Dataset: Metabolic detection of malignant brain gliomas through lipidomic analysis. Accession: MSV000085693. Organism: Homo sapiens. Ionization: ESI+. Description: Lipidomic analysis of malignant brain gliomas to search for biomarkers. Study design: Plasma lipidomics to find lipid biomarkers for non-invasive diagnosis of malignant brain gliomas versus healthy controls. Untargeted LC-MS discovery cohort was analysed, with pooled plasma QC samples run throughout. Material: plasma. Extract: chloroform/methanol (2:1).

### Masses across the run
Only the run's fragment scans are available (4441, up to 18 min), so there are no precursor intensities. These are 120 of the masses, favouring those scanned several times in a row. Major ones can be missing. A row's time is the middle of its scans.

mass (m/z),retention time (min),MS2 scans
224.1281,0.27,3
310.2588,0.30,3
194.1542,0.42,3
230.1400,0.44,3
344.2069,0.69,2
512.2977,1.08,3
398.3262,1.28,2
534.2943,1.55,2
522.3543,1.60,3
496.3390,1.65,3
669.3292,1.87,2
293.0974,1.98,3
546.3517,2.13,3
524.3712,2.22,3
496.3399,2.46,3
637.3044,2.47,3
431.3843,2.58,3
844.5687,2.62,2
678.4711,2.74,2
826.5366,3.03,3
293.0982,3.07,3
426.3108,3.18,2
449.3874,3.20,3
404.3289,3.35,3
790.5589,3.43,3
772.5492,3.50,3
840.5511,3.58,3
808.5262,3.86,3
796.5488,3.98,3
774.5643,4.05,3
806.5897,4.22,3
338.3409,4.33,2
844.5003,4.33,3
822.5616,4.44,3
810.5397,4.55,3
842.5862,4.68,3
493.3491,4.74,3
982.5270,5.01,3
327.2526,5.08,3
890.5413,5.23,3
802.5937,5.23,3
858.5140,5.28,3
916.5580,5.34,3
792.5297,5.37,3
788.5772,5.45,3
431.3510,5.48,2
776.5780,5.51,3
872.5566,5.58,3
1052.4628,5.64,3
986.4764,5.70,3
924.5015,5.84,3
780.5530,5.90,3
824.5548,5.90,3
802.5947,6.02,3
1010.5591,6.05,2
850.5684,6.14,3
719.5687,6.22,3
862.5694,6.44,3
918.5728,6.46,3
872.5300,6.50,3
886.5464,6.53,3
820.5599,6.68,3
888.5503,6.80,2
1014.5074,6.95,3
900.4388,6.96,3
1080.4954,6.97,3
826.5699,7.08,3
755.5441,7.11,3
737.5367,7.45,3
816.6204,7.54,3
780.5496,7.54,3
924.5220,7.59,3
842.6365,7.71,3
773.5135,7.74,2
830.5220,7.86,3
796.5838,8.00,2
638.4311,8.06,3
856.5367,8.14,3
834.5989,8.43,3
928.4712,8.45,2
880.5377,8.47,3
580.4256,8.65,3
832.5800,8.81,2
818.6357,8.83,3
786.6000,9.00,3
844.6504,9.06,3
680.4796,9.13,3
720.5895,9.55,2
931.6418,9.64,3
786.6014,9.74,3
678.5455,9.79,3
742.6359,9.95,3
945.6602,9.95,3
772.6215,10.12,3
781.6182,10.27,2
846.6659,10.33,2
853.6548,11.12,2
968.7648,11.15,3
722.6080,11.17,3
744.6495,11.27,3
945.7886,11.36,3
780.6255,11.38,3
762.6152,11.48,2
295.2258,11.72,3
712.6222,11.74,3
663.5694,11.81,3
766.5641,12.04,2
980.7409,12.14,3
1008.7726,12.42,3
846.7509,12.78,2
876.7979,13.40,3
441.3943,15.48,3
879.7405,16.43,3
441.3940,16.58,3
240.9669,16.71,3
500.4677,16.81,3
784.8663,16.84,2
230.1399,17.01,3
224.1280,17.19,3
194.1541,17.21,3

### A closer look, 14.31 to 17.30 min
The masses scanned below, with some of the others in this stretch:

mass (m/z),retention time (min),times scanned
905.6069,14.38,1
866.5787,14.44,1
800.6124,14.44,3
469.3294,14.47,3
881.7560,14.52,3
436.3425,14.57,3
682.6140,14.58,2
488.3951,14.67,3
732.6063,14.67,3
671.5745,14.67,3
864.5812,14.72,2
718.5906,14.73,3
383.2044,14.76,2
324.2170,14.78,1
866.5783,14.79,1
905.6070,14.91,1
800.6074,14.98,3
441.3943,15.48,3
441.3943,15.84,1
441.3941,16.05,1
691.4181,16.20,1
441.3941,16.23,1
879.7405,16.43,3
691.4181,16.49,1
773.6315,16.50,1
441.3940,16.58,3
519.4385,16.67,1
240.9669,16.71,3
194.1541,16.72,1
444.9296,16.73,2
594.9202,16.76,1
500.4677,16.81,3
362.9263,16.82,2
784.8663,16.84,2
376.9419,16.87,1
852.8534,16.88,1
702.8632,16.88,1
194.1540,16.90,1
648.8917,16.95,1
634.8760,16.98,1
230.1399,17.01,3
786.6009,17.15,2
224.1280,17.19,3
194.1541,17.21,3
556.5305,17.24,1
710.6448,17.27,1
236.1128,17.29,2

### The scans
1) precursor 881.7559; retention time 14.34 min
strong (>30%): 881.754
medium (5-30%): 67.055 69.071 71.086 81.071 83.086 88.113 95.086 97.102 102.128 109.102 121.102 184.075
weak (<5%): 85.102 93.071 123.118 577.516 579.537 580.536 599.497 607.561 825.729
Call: Low-mass fragments fit 123.118 C9H15+, 121.102 C9H13+, 109.102 C8H13+, 102.128 C6H16N+, 97.102 C7H13+, 95.086 C7H11+, 93.071 C7H9+, 88.113 C5H14N+, 85.102 C6H13+, 83.086 C6H11+, 81.071 C6H9+, 71.086 C5H11+, 69.071 C5H9+, 67.055 C5H7+.

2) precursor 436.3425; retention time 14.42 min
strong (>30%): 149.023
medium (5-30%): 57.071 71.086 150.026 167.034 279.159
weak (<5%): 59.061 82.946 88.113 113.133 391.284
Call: Ion C26H46NO4+, likely [M+NH4]+ of C26H42O4; structure open. (p = 0.92). Likely class: Benzene and substituted derivatives.
Possible structures for C26H42O4 [M+NH4]+ (probability): Dinonyl phthalate, CCCCCCCCCOC(=O)c1ccccc1C(=O)OCCCCCCCCC (11%); Octyl decyl phthalate, CCCCCCCCCCOC(=O)c1ccccc1C(=O)OCCCCCCCC (5%); 1-O-heptyl 2-O-undecyl benzene-1,2-dicarboxylate, CCCCCCCCCCCOC(=O)c1ccccc1C(=O)OCCCCCCC (4%); bis(2-ethylheptyl) benzene-1,2-dicarboxylate, CCCCCC(CC)COC(=O)c1ccccc1C(=O)OCC(CC)CCCCC (3%); none of these (77%)
Peak formulas, by exact mass: 57.071 C4H9+; 71.086 C5H11+; 149.023 C8H5O3+; 167.034 C8H7O4+; 279.159 C16H23O4+

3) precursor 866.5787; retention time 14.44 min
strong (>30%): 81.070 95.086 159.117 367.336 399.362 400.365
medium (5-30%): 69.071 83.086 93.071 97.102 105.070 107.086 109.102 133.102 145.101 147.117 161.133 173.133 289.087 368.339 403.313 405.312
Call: Low-mass fragments fit 173.133 C13H17+, 161.133 C12H17+, 159.117 C12H15+, 147.117 C11H15+, 145.101 C11H13+, 133.102 C10H13+, 109.102 C8H13+, 107.086 C8H11+, 105.070 C8H9+, 97.102 C7H13+, 95.086 C7H11+, 93.071 C7H9+, 83.086 C6H11+, 81.070 C6H9+, 69.071 C5H9+.

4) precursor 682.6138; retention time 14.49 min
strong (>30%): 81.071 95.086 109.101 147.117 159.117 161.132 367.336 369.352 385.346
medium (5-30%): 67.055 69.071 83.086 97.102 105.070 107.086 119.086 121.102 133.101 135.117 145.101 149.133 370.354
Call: [M+NH4]+ of C45H76O3; a weak lead is 24-hydroxycholesterol 3-linoleoate, CCCCCC=CCC=CCCCCCCCC(=O)OC1CCC2(C)C(=CCC3C2CCC2(C)C(C(C)CCC(O)C(C)C)CCC32)C1 or something close to it. (p = 0.50). Likely class: Steroids and steroid derivatives.
Peak formulas, by exact mass: 67.055 C5H7+; 69.071 C5H9+; 81.071 C6H9+; 83.086 C6H11+; 95.086 C7H11+; 97.102 C7H13+; 105.070 C8H9+; 107.086 C8H11+; 109.101 C8H13+; 119.086 C9H11+; 121.102 C9H13+; 133.101 C10H13+; 135.117 C10H15+; 145.101 C11H13+; 147.117 C11H15+; 149.133 C11H17+; 159.117 C12H15+; 161.132 C12H17+; 367.336 C27H43+; 369.352 C27H45+; 385.346 C27H45O+

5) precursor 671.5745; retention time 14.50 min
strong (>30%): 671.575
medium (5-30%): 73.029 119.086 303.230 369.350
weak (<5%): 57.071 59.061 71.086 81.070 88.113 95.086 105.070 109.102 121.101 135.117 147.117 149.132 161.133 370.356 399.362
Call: A weak lead: CE 18:2, C45H76O2, [M+Na]+. (p = 0.51).
Peak formulas, by exact mass: 57.071 C4H9+; 71.086 C5H11+; 73.029 C3H5O2+; 81.070 C6H9+; 95.086 C7H11+; 105.070 C8H9+; 109.102 C8H13+; 119.086 C9H11+; 121.101 C9H13+; 135.117 C10H15+; 147.117 C11H15+; 149.132 C11H17+; 161.133 C12H17+; 303.230 C18H32NaO2+; 671.575 precursor

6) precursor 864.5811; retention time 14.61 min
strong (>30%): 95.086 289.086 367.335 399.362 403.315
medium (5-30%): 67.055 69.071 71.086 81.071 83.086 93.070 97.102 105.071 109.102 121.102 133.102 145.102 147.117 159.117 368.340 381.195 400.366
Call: Low-mass fragments fit 159.117 C12H15+, 147.117 C11H15+, 145.102 C11H13+, 133.102 C10H13+, 121.102 C9H13+, 109.102 C8H13+, 105.071 C8H9+, 97.102 C7H13+, 95.086 C7H11+, 93.070 C7H9+, 83.086 C6H11+, 81.071 C6H9+, 71.086 C5H11+, 69.071 C5H9+, 67.055 C5H7+.

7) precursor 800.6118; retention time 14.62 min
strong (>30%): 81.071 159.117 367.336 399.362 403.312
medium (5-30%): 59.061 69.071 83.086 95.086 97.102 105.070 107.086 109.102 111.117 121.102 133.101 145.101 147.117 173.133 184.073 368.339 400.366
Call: Low-mass fragments fit 173.133 C13H17+, 159.117 C12H15+, 147.117 C11H15+, 145.101 C11H13+, 133.101 C10H13+, 121.102 C9H13+, 111.117 C8H15+, 109.102 C8H13+, 107.086 C8H11+, 105.070 C8H9+, 97.102 C7H13+, 95.086 C7H11+, 83.086 C6H11+, 81.071 C6H9+, 69.071 C5H9+, 59.061 C2H7N2+.

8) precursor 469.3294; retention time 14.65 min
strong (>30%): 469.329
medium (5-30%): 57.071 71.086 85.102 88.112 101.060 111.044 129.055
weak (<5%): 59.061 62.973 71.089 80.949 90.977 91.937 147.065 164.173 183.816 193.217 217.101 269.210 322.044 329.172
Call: Tentative composition C28H46NaO4+. Another ion of the same compound would help confirm this. (p = 0.67).
Peak formulas, by exact mass: 57.071 C4H9+; 71.086 C5H11+; 85.102 C6H13+; 101.060 C5H9O2+; 111.044 C6H7O2+; 129.055 C6H9O3+; 147.065 C6H11O4+; 269.210 C14H30NaO3+; 329.172 C18H26NaO4+; 469.329 precursor

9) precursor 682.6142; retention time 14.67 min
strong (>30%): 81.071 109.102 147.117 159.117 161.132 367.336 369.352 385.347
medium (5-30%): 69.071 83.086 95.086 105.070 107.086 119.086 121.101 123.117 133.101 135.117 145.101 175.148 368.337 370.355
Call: Likely the lipid CE 18:2;O (C45H76O3, [M+NH4]+). (p = 0.77).
Peak formulas, by exact mass: 69.071 C5H9+; 81.071 C6H9+; 83.086 C6H11+; 95.086 C7H11+; 105.070 C8H9+; 107.086 C8H11+; 109.102 C8H13+; 119.086 C9H11+; 121.101 C9H13+; 123.117 C9H15+; 133.101 C10H13+; 135.117 C10H15+; 145.101 C11H13+; 147.117 C11H15+; 159.117 C12H15+; 161.132 C12H17+; 175.148 C13H19+; 367.336 C27H43+; 369.352 C27H45+; 385.347 C27H45O+

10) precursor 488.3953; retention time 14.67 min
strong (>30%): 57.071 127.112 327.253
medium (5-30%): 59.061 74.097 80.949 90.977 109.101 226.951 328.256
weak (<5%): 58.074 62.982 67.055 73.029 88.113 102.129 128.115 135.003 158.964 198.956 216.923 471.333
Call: Tentative composition C27H54NO6+.
Peak formulas, by exact mass: 57.071 C4H9+; 67.055 C5H7+; 73.029 C3H5O2+; 109.101 C8H13+; 127.112 C8H15O+; 327.253 C19H35O4+

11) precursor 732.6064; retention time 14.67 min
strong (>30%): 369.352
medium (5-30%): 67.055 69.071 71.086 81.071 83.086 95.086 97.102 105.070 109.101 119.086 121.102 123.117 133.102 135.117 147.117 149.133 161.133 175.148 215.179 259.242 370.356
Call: Low-mass fragments fit 161.133 C12H17+, 149.133 C11H17+, 147.117 C11H15+, 135.117 C10H15+, 133.102 C10H13+, 123.117 C9H15+, 121.102 C9H13+, 119.086 C9H11+, 109.101 C8H13+, 105.070 C8H9+, 97.102 C7H13+, 95.086 C7H11+, 83.086 C6H11+, 81.071 C6H9+, 71.086 C5H11+, 69.071 C5H9+, 67.055 C5H7+.

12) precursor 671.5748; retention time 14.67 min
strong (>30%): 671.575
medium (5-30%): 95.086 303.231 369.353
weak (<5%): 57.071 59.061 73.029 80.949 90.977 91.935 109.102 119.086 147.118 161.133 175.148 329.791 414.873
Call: A weak lead: CE 18:2, C45H76O2, [M+Na]+. (p = 0.58).
Peak formulas, by exact mass: 57.071 C4H9+; 73.029 C3H5O2+; 95.086 C7H11+; 109.102 C8H13+; 119.086 C9H11+; 147.118 C11H15+; 161.133 C12H17+; 175.148 C13H19+; 671.575 precursor

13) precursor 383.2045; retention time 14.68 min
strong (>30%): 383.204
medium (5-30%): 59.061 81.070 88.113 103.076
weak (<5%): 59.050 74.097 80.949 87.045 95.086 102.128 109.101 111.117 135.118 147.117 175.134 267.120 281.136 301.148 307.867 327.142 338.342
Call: Tentative composition C18H32NaO7+. (p = 0.72).
Peak formulas, by exact mass: 59.050 C3H7O+; 81.070 C6H9+; 87.045 C4H7O2+; 95.086 C7H11+; 103.076 C5H11O2+; 109.101 C8H13+; 111.117 C8H15+; 135.118 C10H15+; 147.117 C11H15+; 175.134 C9H19O3+; 267.120 C12H20NaO5+; 281.136 C13H22NaO5+; 327.142 C14H24NaO7+ (loss of C4H8); 383.204 precursor

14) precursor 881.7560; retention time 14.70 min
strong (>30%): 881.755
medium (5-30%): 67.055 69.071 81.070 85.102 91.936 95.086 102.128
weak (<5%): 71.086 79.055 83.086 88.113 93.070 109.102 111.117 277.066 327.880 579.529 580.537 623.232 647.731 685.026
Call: Ion C55H102NaO6+, likely [M+Na]+ of C55H102O6; structure open. (p = 0.85). Likely class: Glycerolipids. A better scan would help confirm this.
Peak formulas, by exact mass: 67.055 C5H7+; 69.071 C5H9+; 71.086 C5H11+; 79.055 C6H7+; 81.070 C6H9+; 83.086 C6H11+; 85.102 C6H13+; 93.070 C7H9+; 95.086 C7H11+; 109.102 C8H13+; 111.117 C8H15+; 881.755 precursor

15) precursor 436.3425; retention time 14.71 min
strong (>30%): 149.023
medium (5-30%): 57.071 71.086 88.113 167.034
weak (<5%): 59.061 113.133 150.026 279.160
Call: Ion C26H46NO4+, likely [M+NH4]+ of C26H42O4; structure open. (p = 0.93). Likely class: Benzene and substituted derivatives.
Possible structures for C26H42O4 [M+NH4]+ (probability): Dinonyl phthalate, CCCCCCCCCOC(=O)c1ccccc1C(=O)OCCCCCCCCC (11%); Octyl decyl phthalate, CCCCCCCCCCOC(=O)c1ccccc1C(=O)OCCCCCCCC (5%); 1-O-heptyl 2-O-undecyl benzene-1,2-dicarboxylate, CCCCCCCCCCCOC(=O)c1ccccc1C(=O)OCCCCCCC (4%); bis(2-ethylheptyl) benzene-1,2-dicarboxylate, CCCCCC(CC)COC(=O)c1ccccc1C(=O)OCC(CC)CCCCC (3%); none of these (77%)
Peak formulas, by exact mass: 57.071 C4H9+; 71.086 C5H11+; 149.023 C8H5O3+; 167.034 C8H7O4+

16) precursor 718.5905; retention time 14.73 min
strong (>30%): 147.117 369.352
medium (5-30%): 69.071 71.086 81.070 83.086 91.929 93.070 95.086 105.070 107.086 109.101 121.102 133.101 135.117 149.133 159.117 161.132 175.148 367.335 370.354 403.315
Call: Low-mass fragments fit 161.132 C12H17+, 159.117 C12H15+, 149.133 C11H17+, 147.117 C11H15+, 135.117 C10H15+, 133.101 C10H13+, 121.102 C9H13+, 109.101 C8H13+, 107.086 C8H11+, 105.070 C8H9+, 95.086 C7H11+, 93.070 C7H9+, 83.086 C6H11+, 81.070 C6H9+, 71.086 C5H11+, 69.071 C5H9+.

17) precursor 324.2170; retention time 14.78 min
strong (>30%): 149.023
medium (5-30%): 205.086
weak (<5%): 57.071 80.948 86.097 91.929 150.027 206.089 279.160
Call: [M+NH4]+ of C18H26O4; a weak lead is 2-O-(3-methylbutyl) 1-O-pentyl benzene-1,2-dicarboxylate, CCCCCOC(=O)c1ccccc1C(=O)OCCC(C)C or something close to it. (p = 0.51). Likely class: Benzene and substituted derivatives.
Peak formulas, by exact mass: 149.023 C8H5O3+

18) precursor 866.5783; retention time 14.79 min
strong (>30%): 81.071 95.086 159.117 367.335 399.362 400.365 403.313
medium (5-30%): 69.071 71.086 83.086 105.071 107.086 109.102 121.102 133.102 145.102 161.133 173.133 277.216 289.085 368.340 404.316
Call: Low-mass fragments fit 173.133 C13H17+, 161.133 C12H17+, 159.117 C12H15+, 145.102 C11H13+, 133.102 C10H13+, 121.102 C9H13+, 109.102 C8H13+, 107.086 C8H11+, 105.071 C8H9+, 95.086 C7H11+, 83.086 C6H11+, 81.071 C6H9+, 71.086 C5H11+, 69.071 C5H9+.

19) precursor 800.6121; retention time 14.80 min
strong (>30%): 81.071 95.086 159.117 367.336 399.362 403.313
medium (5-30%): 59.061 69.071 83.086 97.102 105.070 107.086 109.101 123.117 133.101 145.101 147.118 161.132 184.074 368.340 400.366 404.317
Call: Low-mass fragments fit 161.132 C12H17+, 159.117 C12H15+, 147.118 C11H15+, 145.101 C11H13+, 133.101 C10H13+, 123.117 C9H15+, 109.101 C8H13+, 107.086 C8H11+, 105.070 C8H9+, 97.102 C7H13+, 95.086 C7H11+, 83.086 C6H11+, 81.071 C6H9+, 69.071 C5H9+, 59.061 C2H7N2+.

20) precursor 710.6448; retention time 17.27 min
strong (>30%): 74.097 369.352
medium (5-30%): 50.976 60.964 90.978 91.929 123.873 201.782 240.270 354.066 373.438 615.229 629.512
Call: Tentative formulas, best first: C47H84NO3+, score 0.29. Low-mass fragments fit 74.097 C4H12N+.

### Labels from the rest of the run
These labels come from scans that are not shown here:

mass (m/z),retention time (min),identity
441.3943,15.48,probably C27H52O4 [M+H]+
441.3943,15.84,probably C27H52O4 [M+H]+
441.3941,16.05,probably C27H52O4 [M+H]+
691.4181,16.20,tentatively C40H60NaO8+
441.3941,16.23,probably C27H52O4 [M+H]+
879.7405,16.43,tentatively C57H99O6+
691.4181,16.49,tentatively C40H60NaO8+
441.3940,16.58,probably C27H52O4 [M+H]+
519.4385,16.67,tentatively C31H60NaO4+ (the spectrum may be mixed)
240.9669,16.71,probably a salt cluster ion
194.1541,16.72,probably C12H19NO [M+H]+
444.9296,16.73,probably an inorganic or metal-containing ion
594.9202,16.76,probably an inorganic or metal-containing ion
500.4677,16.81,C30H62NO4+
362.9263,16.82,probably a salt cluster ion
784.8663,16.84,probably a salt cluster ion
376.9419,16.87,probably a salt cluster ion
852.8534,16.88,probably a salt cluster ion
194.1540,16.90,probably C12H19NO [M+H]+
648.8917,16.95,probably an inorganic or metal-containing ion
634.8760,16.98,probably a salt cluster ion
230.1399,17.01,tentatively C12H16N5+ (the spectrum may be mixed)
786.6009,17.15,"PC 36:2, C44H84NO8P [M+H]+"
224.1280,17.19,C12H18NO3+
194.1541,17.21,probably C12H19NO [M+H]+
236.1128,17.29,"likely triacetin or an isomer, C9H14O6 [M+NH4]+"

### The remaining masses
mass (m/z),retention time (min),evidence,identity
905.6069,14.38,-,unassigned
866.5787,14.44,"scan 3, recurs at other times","unassigned (perhaps background, or a peak's tail)"
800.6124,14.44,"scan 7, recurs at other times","unassigned (perhaps background, or a peak's tail)"
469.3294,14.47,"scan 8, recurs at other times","tentatively C28H46NaO4+ (perhaps background, or a peak's tail)"
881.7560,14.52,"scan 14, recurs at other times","probably C55H102O6 [M+Na]+ (perhaps background, or a peak's tail)"
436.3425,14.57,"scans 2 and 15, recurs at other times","probably C26H42O4 [M+NH4]+ (perhaps background, or a peak's tail)"
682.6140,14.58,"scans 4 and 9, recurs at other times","likely CE 18:2;O, C45H76O3 [M+NH4]+ (perhaps background, or a peak's tail)"
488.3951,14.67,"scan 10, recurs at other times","tentatively C27H54NO6+ (perhaps background, or a peak's tail)"
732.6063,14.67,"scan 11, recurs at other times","unassigned (perhaps background, or a peak's tail)"
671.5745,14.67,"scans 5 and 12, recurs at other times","tentatively CE 18:2, C45H76O2 [M+Na]+ (perhaps background, or a peak's tail)"
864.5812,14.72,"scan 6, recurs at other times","unassigned (perhaps background, or a peak's tail)"
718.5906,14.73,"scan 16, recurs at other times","unassigned (perhaps background, or a peak's tail)"
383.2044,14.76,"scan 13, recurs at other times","tentatively C18H32NaO7+ (perhaps background, or a peak's tail)"
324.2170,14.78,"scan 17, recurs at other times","tentatively 2-O-(3-methylbutyl) 1-O-pentyl benzene-1,2-dicarboxylate or an isomer, C18H26O4 [M+NH4]+, usually a lab contaminant (perhaps background, or a peak's tail)"
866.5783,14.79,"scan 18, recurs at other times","unassigned (perhaps background, or a peak's tail)"
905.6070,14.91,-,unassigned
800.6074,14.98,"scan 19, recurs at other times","unassigned (perhaps background, or a peak's tail)"
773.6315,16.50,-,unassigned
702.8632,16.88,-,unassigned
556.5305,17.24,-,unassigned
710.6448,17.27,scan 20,unassigned